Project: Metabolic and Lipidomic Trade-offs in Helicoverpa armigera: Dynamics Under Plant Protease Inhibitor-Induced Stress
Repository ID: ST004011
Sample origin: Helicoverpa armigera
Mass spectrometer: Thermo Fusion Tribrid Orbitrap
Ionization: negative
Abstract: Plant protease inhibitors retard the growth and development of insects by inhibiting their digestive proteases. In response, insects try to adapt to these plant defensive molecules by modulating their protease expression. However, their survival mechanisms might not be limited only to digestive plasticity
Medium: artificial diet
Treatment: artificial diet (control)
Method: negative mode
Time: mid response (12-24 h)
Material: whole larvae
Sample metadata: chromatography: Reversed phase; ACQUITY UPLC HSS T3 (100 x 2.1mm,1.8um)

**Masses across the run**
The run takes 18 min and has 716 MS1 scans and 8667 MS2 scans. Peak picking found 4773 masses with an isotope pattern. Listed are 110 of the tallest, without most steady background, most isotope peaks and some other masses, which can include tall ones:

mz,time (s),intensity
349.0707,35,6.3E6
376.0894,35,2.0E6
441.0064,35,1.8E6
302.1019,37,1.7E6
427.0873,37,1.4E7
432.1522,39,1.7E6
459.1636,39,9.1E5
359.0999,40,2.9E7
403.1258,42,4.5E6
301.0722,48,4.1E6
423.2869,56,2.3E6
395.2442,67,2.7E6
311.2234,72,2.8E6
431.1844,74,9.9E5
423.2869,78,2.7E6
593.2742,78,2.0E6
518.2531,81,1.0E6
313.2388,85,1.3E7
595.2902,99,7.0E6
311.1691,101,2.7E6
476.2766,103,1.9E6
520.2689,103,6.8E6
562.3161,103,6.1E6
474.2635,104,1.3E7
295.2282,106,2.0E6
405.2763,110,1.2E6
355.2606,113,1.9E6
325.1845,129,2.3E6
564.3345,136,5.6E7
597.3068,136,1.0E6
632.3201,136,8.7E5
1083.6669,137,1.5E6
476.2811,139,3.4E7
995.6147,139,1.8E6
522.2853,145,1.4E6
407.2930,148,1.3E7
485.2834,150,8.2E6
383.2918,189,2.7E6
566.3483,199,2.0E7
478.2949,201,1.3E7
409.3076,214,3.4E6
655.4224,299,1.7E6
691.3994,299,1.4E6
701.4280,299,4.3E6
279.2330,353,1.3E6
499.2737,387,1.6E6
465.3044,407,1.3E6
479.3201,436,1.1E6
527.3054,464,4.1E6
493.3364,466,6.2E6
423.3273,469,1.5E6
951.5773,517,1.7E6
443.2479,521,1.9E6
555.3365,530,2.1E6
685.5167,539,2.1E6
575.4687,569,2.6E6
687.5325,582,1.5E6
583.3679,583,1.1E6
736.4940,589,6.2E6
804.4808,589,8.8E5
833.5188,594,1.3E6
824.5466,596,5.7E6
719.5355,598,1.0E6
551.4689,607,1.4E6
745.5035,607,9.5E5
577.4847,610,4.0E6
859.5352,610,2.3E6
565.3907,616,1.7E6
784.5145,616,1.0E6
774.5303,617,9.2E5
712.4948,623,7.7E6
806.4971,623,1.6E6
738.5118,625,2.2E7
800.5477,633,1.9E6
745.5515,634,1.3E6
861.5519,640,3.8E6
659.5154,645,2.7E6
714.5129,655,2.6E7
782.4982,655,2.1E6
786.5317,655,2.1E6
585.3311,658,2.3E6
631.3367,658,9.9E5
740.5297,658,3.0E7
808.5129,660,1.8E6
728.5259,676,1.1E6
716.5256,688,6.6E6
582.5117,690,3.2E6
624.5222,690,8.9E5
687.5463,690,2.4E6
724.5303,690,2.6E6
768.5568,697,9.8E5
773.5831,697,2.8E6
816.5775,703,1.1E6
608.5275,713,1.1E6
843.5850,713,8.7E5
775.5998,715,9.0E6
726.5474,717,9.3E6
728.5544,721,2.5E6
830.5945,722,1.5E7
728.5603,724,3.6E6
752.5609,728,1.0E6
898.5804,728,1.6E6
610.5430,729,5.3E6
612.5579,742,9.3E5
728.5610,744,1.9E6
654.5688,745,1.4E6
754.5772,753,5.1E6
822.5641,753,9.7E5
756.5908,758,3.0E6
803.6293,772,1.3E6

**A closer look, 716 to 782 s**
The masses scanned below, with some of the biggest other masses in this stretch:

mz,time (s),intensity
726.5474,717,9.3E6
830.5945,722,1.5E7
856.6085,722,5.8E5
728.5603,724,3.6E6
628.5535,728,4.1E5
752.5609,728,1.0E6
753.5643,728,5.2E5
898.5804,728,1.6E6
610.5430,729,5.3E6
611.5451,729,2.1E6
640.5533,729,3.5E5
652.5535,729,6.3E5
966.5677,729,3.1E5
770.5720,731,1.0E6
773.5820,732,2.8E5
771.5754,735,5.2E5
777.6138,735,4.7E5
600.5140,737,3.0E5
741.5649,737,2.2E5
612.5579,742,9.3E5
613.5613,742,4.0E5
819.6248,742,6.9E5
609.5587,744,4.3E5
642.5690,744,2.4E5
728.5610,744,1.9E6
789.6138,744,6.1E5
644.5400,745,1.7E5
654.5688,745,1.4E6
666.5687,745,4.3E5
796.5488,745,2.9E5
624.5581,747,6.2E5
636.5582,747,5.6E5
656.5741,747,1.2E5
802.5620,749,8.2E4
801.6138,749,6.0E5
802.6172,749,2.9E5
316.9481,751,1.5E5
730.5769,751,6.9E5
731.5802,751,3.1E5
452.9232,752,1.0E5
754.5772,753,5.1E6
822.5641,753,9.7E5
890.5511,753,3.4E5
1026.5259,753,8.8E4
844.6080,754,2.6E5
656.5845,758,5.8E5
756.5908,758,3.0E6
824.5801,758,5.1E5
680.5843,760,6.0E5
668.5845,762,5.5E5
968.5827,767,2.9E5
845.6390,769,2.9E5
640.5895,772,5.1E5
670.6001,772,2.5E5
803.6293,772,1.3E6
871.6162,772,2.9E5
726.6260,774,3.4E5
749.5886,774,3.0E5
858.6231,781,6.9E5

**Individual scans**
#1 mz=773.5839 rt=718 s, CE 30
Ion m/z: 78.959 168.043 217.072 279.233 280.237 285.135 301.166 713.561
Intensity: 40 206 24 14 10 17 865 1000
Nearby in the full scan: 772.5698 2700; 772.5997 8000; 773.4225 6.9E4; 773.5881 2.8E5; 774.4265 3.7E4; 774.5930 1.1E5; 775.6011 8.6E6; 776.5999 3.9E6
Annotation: SM 36:2;O2, C41H81N2O6P, [M+HCOO]-; sphingomyelin by its class-specific fragments.
Annotated peaks:
713.561 C40H78N2O6P- loss of C2H4O2
168.043 C4H11NO4P-

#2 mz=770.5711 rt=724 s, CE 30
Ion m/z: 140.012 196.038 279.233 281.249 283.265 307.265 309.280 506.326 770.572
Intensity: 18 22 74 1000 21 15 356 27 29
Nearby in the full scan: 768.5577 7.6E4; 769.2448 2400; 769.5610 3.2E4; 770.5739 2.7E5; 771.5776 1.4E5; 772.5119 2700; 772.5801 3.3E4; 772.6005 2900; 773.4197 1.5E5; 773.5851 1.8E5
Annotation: Fragments are those of a phosphatidylethanolamine. Mass fits PE 18:1_20:1, C43H82NO8P, as [M-H]-. Chain lengths come from the fragments; sn-positions and double-bond positions are open.
Annotated peaks:
770.572 precursor
309.280 C20H37O2-
281.249 C18H33O2-
279.233 C18H31O2-

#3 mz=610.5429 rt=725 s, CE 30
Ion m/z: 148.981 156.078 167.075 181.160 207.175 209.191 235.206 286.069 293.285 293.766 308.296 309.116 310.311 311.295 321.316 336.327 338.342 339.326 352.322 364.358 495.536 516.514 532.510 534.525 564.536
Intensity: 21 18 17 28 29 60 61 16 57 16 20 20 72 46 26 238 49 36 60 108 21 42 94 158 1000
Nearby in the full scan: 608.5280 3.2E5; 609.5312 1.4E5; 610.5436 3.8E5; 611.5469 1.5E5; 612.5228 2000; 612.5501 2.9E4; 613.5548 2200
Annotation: Composition C37H72NO5-; not identified further. Estimated probability 1.00. Likely class: Sphingolipids.
Annotated peaks:
564.536 C36H70NO3- loss of CH2O2
534.525 C35H68NO2- loss of C2H4O3
532.510 C35H66NO2- loss of C2H6O3
516.514 C35H66NO- loss of C2H6O4
364.358 C24H46NO-
352.322 C22H42NO2-
338.342 C22H44NO-
336.327 C22H42NO-
311.295 C20H39O2-
310.311 C20H40NO-
293.285 C20H37O-
235.206 C16H27O-
209.191 C14H25O-

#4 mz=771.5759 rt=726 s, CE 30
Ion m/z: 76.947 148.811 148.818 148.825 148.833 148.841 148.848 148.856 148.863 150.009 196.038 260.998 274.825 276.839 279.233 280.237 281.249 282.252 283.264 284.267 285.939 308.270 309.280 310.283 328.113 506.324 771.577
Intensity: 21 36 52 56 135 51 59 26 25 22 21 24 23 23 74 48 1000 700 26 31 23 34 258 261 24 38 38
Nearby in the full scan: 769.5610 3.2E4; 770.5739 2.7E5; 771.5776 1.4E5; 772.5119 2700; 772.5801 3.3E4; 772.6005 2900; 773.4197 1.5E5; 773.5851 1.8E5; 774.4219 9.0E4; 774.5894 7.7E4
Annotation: [M-H]- of PE 38:2, C43H82NO8P. What was isolated is the M+1 isotope of that ion. Estimated probability 0.92.

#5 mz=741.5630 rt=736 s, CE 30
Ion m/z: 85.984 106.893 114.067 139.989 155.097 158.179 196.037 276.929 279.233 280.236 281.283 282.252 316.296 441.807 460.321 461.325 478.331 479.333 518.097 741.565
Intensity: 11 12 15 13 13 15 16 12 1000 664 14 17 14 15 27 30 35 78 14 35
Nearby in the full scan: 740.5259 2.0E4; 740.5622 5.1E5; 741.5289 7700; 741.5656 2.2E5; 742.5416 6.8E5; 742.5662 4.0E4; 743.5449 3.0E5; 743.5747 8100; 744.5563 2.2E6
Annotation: Probably PC O-34:3, C42H80NO7P, as [M-H]-. What was isolated is the M+1 isotope of that ion. Estimated probability 0.71.

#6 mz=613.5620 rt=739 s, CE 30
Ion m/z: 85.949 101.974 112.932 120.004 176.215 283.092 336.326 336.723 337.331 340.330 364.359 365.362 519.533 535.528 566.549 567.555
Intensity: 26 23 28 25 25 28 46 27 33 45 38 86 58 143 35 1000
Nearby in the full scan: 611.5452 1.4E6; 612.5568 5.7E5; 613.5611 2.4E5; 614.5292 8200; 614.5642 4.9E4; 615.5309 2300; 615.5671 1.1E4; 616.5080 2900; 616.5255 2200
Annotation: Reads as inorganic or metal-containing ion. Estimated probability 0.80.

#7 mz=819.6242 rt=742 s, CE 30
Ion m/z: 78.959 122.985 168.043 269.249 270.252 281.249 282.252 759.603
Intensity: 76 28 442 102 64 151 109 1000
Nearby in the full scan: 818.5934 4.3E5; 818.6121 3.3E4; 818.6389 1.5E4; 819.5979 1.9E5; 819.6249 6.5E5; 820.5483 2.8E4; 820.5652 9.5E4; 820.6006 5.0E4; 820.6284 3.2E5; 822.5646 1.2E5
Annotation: A weak lead: SM 38:1;O3, C43H87N2O7P, [M+HCOO]-. Estimated probability 0.61.
Annotated peaks:
759.603 C42H84N2O7P- loss of C2H4O2
281.249 C18H33O2-
269.249 C17H33O2-
168.043 C4H11NO4P-
78.959 O3P-

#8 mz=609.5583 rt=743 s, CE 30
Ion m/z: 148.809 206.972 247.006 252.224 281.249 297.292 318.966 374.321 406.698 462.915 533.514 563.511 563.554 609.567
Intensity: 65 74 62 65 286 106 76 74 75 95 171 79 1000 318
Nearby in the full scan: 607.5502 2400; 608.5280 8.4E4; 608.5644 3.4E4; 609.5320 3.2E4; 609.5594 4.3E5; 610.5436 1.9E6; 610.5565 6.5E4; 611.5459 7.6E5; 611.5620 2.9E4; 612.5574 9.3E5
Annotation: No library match. Ranked ion formulas (unconfirmed): C37H73N2O4-, score 0.65. If C37H73N2O4-: fragments: 563.554 C36H71N2O2-, 297.292 C18H37N2O-, 281.249 C18H33O2-. Neutral losses: CH2O2 to 563.554.

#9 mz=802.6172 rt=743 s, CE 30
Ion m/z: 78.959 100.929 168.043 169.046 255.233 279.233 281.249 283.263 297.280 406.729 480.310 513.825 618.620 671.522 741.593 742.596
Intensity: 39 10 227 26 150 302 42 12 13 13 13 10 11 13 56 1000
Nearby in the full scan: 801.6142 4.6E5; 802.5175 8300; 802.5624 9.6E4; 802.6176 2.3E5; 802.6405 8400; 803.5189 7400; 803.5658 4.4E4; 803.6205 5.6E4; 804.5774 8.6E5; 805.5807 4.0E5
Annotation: [M+HCOO]- of SM 38:2;O2, C43H85N2O6P. What was isolated is the M+1 isotope of that ion. Estimated probability 0.92.

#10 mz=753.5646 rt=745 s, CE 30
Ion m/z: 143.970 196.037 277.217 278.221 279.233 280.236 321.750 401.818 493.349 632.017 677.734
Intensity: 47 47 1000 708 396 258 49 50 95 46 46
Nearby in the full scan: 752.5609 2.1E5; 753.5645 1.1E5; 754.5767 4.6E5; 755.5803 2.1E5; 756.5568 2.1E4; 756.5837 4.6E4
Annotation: A weak lead: PE O-38:4, C43H80NO7P, [M-H]-. What was isolated is the M+1 isotope of that ion. Estimated probability 0.56.

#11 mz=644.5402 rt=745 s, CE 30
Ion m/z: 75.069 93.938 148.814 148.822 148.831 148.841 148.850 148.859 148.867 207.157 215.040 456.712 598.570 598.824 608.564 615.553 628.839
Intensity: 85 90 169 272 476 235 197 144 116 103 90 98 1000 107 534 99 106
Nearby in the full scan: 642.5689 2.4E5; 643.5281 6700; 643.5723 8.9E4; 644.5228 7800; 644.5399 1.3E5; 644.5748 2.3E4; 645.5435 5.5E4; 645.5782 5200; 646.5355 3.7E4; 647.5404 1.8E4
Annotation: Reads as inorganic or metal-containing ion. Estimated probability 0.80.

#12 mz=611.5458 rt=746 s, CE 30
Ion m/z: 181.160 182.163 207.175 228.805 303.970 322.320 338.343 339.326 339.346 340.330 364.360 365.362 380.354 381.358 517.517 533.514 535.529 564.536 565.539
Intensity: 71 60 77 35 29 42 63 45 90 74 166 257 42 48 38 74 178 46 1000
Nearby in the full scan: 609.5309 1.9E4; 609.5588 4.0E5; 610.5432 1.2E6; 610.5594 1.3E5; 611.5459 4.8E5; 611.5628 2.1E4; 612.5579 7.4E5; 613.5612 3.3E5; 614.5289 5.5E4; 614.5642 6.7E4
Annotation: Composition C37H72NO5-; not identified further. What was isolated is the M+1 isotope of that ion.

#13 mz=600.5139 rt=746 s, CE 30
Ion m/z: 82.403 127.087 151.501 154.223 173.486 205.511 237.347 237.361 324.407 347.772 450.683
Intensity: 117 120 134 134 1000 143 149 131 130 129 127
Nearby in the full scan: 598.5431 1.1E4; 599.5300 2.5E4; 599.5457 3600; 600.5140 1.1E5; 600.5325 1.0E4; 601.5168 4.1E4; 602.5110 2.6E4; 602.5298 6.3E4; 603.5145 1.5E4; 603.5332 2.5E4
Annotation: Reads as inorganic or metal-containing ion. This scan alone may not settle the call. Estimated probability 0.78.

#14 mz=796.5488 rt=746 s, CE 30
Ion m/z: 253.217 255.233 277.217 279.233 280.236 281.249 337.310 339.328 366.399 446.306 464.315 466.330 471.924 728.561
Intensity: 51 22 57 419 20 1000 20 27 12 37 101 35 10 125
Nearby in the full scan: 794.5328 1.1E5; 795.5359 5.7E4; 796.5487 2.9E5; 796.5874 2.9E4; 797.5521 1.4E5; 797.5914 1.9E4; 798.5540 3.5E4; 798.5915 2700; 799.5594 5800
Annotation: A weak lead: PE O-36:2, C41H80NO7P, [M-H+HCOONa]-. This ion alone may not settle the call. Estimated probability 0.62.
Annotated peaks:
281.249 C18H33O2-
279.233 C18H31O2-
277.217 C18H29O2-
253.217 C16H29O2-

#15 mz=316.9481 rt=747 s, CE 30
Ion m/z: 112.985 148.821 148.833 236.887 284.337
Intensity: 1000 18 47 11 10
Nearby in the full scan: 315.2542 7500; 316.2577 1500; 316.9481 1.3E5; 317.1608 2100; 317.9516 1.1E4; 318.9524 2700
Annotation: Reads as inorganic or metal-containing ion. Estimated probability 0.80.

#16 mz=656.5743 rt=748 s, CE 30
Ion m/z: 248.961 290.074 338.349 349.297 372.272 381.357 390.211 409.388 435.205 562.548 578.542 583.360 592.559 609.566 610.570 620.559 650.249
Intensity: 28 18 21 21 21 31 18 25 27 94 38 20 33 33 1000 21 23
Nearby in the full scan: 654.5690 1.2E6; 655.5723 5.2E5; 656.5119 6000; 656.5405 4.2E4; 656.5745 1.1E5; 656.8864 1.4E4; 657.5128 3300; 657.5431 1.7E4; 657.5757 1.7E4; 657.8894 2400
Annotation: Reads as inorganic or metal-containing ion. Estimated probability 0.80.

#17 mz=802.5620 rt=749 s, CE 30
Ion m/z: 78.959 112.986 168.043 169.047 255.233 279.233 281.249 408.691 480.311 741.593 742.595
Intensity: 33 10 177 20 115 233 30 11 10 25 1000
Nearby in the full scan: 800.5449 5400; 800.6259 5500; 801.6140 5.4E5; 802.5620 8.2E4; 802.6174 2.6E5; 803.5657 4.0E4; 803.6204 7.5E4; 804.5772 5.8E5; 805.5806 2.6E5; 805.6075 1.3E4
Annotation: Tentative composition C43H81NO10P-. Much of the strong signal is not assigned to this ion. The spectrum may be mixed.

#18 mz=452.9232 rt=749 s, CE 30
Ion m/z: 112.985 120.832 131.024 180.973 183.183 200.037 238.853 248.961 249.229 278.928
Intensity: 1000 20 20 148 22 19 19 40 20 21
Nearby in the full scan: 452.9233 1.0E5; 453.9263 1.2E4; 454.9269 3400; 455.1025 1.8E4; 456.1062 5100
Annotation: Reads as inorganic or metal-containing ion. Estimated probability 0.80.

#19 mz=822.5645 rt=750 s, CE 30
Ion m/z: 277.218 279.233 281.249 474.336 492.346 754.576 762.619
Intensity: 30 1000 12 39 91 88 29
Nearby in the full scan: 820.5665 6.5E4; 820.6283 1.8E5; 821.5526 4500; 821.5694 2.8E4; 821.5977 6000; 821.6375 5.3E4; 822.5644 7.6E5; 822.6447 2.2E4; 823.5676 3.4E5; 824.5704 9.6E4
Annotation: A weak lead: PE O-38:3, C43H82NO7P, [M-H+HCOONa]-. This ion alone may not settle the call. Estimated probability 0.50.
Annotated peaks:
279.233 C18H31O2-

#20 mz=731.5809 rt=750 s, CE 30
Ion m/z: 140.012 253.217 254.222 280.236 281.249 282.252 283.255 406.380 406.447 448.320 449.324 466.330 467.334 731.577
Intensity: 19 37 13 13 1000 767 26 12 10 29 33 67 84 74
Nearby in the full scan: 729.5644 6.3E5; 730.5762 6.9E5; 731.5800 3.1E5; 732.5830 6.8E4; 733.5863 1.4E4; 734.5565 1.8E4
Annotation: Probably PE O-36:1, C41H82NO7P, as [M-H]-. What was isolated is the M+1 isotope of that ion. Estimated probability 0.87.

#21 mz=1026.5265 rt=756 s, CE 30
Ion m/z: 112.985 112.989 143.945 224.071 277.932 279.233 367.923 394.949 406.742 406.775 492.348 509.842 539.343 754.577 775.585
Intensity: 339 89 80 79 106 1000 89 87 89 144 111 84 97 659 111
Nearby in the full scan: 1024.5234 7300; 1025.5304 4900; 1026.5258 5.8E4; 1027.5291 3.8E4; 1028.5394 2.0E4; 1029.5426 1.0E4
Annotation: Tentative composition C50H82N3O15P2-.

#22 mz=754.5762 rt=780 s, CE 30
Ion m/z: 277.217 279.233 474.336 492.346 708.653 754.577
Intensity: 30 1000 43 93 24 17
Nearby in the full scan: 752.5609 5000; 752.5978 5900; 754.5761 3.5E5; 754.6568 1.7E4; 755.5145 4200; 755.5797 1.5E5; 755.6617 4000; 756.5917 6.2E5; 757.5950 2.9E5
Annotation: This mass peaks at the same time as that of scan 19, and together they fit one molecule, C43H82NO7P, as [M-H+HCOONa]- there and [M-H]- here. [M-H]- of PE O-38:3, C43H82NO7P. Estimated probability 0.92.
Annotated peaks:
754.577 precursor
492.346 C25H51NO6P-
474.336 C25H49NO5P-
279.233 C18H31O2-

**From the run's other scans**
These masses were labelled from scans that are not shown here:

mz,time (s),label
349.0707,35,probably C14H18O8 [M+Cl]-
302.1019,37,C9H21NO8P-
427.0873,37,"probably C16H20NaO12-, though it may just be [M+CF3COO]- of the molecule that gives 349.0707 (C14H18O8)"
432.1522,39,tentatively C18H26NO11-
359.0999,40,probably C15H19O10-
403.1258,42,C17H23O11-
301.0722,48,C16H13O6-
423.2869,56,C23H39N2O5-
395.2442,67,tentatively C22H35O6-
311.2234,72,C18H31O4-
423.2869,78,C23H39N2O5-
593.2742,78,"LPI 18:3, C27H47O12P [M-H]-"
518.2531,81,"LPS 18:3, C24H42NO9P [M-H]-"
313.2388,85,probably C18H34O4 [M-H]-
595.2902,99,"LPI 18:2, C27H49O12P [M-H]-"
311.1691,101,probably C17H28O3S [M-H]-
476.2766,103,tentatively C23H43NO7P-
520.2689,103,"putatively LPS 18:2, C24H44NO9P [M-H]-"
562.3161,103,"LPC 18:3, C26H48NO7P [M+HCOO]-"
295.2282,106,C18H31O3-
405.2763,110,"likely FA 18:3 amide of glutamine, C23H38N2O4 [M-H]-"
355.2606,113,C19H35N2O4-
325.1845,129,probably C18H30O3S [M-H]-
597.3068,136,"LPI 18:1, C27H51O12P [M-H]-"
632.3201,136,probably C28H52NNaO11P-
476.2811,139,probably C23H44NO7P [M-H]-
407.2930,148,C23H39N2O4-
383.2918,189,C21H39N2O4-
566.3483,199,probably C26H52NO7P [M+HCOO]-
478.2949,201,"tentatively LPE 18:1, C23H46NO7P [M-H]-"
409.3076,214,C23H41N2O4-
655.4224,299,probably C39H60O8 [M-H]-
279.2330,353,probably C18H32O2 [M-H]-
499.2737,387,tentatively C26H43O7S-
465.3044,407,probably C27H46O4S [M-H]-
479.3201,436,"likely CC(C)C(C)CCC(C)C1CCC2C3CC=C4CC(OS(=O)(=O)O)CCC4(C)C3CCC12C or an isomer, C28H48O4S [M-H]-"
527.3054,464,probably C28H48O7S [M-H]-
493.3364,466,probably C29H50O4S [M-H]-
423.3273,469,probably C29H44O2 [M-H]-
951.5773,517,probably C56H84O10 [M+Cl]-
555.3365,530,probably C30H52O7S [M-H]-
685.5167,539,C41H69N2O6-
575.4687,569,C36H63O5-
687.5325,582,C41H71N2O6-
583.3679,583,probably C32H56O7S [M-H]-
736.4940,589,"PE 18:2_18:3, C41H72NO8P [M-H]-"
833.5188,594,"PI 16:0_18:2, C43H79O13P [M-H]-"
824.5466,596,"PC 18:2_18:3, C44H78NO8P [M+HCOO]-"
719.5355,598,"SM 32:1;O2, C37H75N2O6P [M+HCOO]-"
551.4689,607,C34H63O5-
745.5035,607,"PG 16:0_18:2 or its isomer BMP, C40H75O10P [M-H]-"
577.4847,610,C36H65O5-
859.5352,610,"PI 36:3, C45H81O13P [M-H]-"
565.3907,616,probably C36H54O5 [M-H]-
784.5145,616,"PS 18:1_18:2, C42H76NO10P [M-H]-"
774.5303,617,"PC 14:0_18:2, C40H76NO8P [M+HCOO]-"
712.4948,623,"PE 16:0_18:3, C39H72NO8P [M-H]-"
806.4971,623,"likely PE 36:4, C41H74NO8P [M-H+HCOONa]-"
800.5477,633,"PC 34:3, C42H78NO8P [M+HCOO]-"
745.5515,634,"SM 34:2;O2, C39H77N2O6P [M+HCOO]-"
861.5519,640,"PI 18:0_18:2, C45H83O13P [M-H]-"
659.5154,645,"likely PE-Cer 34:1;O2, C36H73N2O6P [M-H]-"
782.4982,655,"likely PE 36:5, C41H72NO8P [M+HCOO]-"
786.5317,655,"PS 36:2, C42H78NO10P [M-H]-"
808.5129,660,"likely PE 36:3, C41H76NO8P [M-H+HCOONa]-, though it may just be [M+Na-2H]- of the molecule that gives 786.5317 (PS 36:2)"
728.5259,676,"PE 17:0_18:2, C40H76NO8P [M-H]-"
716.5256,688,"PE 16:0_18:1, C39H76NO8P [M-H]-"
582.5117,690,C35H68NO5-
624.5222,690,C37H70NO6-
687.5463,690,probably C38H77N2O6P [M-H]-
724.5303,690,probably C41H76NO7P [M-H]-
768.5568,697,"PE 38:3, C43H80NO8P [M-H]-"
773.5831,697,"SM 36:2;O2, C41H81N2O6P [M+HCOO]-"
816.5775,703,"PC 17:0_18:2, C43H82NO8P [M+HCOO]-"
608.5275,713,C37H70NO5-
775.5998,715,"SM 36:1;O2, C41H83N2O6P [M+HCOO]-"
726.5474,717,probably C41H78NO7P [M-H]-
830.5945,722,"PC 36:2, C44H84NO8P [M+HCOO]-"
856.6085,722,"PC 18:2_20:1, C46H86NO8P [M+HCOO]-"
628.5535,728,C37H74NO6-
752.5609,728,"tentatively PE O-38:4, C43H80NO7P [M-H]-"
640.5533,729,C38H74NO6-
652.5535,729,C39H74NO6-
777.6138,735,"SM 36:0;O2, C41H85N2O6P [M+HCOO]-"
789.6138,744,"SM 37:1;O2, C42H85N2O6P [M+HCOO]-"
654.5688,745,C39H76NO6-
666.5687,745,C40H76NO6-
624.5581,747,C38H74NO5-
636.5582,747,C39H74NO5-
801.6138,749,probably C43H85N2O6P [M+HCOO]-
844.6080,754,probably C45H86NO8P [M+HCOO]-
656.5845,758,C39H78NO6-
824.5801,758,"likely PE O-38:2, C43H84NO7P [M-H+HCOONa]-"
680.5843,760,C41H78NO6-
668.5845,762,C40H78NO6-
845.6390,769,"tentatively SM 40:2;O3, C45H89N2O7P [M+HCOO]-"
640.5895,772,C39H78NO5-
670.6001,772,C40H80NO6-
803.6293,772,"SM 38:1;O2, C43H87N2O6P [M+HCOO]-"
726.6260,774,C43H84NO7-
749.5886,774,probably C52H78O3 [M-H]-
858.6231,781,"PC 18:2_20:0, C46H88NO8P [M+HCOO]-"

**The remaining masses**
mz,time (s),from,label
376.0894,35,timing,probably [M+NO3]- of the molecule that gives 349.0707 (C14H18O8)
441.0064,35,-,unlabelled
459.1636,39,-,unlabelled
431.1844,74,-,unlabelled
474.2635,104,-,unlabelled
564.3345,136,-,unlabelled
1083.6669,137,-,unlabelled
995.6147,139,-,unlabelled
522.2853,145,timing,probably [M+HCOO]- of the molecule that gives 476.2811 (C23H44NO7P)
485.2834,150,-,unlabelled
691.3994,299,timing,probably [M+Cl]- of the molecule that gives 655.4224 (C39H60O8)
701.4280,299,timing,probably [M+HCOO]- of the molecule that gives 655.4224 (C39H60O8)
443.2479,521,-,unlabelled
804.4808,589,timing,probably [M-H+HCOONa]- of the molecule that gives 736.4940 (PE 18:2_18:3)
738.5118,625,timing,probably [M-H]- of the molecule that gives 806.4971 (likely PE 36:4)
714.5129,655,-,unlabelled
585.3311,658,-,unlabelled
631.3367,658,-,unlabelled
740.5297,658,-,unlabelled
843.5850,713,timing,probably [M+HCOO+HCOONa]- of the molecule that gives 775.5998 (SM 36:1;O2)
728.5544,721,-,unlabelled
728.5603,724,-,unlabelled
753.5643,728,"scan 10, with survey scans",probably an isotope peak of 752.5609
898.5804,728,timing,probably [M+HCOO+HCOONa]- of the molecule that gives 830.5945 (PC 36:2)
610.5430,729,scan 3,C37H72NO5-
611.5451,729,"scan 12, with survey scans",probably an isotope peak of 610.5430
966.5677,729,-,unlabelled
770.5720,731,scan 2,"PE 18:1_20:1, C43H82NO8P [M-H]-"
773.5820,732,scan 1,"SM 36:2;O2, C41H81N2O6P [M+HCOO]-"
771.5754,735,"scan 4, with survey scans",probably an isotope peak of 770.5720
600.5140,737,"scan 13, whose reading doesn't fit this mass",unlabelled
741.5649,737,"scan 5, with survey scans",probably an isotope peak of 740.5613
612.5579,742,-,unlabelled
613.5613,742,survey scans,probably an isotope peak of 612.5579
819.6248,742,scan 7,"tentatively SM 38:1;O3, C43H87N2O7P [M+HCOO]-"
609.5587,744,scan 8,unlabelled
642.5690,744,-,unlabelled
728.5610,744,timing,probably [M-H]- of the molecule that gives 796.5488 (tentatively PE O-36:2)
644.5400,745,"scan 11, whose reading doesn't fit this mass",unlabelled
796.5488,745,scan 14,"tentatively PE O-36:2, C41H80NO7P [M-H+HCOONa]-"
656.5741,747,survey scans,probably an isotope peak of 654.5688
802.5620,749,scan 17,tentatively C43H81NO10P- (the spectrum may be mixed)
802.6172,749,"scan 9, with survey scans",probably an isotope peak of 801.6138
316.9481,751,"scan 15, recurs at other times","probably an inorganic or metal-containing ion (perhaps background, or a peak's tail)"
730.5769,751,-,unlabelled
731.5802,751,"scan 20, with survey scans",probably an isotope peak of 730.5769
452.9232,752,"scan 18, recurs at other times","probably an inorganic or metal-containing ion (perhaps background, or a peak's tail)"
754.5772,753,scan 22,"PE O-38:3, C43H82NO7P [M-H]-"
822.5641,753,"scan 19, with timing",probably [M-H+HCOONa]- of the molecule that gives 754.5772 (PE O-38:3)
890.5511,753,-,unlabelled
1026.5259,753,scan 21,tentatively C50H82N3O15P2-
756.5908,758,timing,probably [M-H]- of the molecule that gives 824.5801 (likely PE O-38:2)
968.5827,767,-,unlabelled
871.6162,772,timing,probably [M+HCOO+HCOONa]- of the molecule that gives 803.6293 (SM 38:1;O2)

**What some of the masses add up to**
- At 35 s, 2 masses probably come from one molecule, C14H18O8: 349.0707 [M+Cl]- and 376.0894 [M+NO3]-.
- At 139 s, 2 masses probably come from one molecule, C23H44NO7P: 476.2811 [M-H]- and 522.2853 [M+HCOO]-.
- At 299 s, 3 masses probably come from one molecule, C39H60O8: 655.4224 [M-H]-, 701.4280 [M+HCOO]- and 691.3994 [M+Cl]-.
- At 589 s, 2 masses probably come from one molecule, PE 18:2_18:3 (C41H72NO8P): 736.4940 [M-H]- and 804.4808 [M-H+HCOONa]-.
- At 623 s, 2 masses probably come from one molecule, likely PE 36:4 (C41H74NO8P): 806.4971 [M-H+HCOONa]- and 738.5118 [M-H]-.
- At 715 s, 2 masses probably come from one molecule, SM 36:1;O2 (C41H83N2O6P): 775.5998 [M+HCOO]- and 843.5850 [M+HCOO+HCOONa]-.
- At 722 s, 2 masses probably come from one molecule, PC 36:2 (C44H84NO8P): 830.5945 [M+HCOO]- and 898.5804 [M+HCOO+HCOONa]-.
- At 745 s, 2 masses probably come from one molecule, tentatively PE O-36:2 (C41H80NO7P): 796.5488 [M-H+HCOONa]- and 728.5610 [M-H]-.
- At 753 s, 2 masses probably come from one molecule, PE O-38:3 (C43H82NO7P): 754.5772 [M-H]- and 822.5641 [M-H+HCOONa]-.
- At 758 s, 2 masses probably come from one molecule, likely PE O-38:2 (C43H84NO7P): 824.5801 [M-H+HCOONa]- and 756.5908 [M-H]-.
- At 772 s, 2 masses probably come from one molecule, SM 38:1;O2 (C43H87N2O6P): 803.6293 [M+HCOO]- and 871.6162 [M+HCOO+HCOONa]-.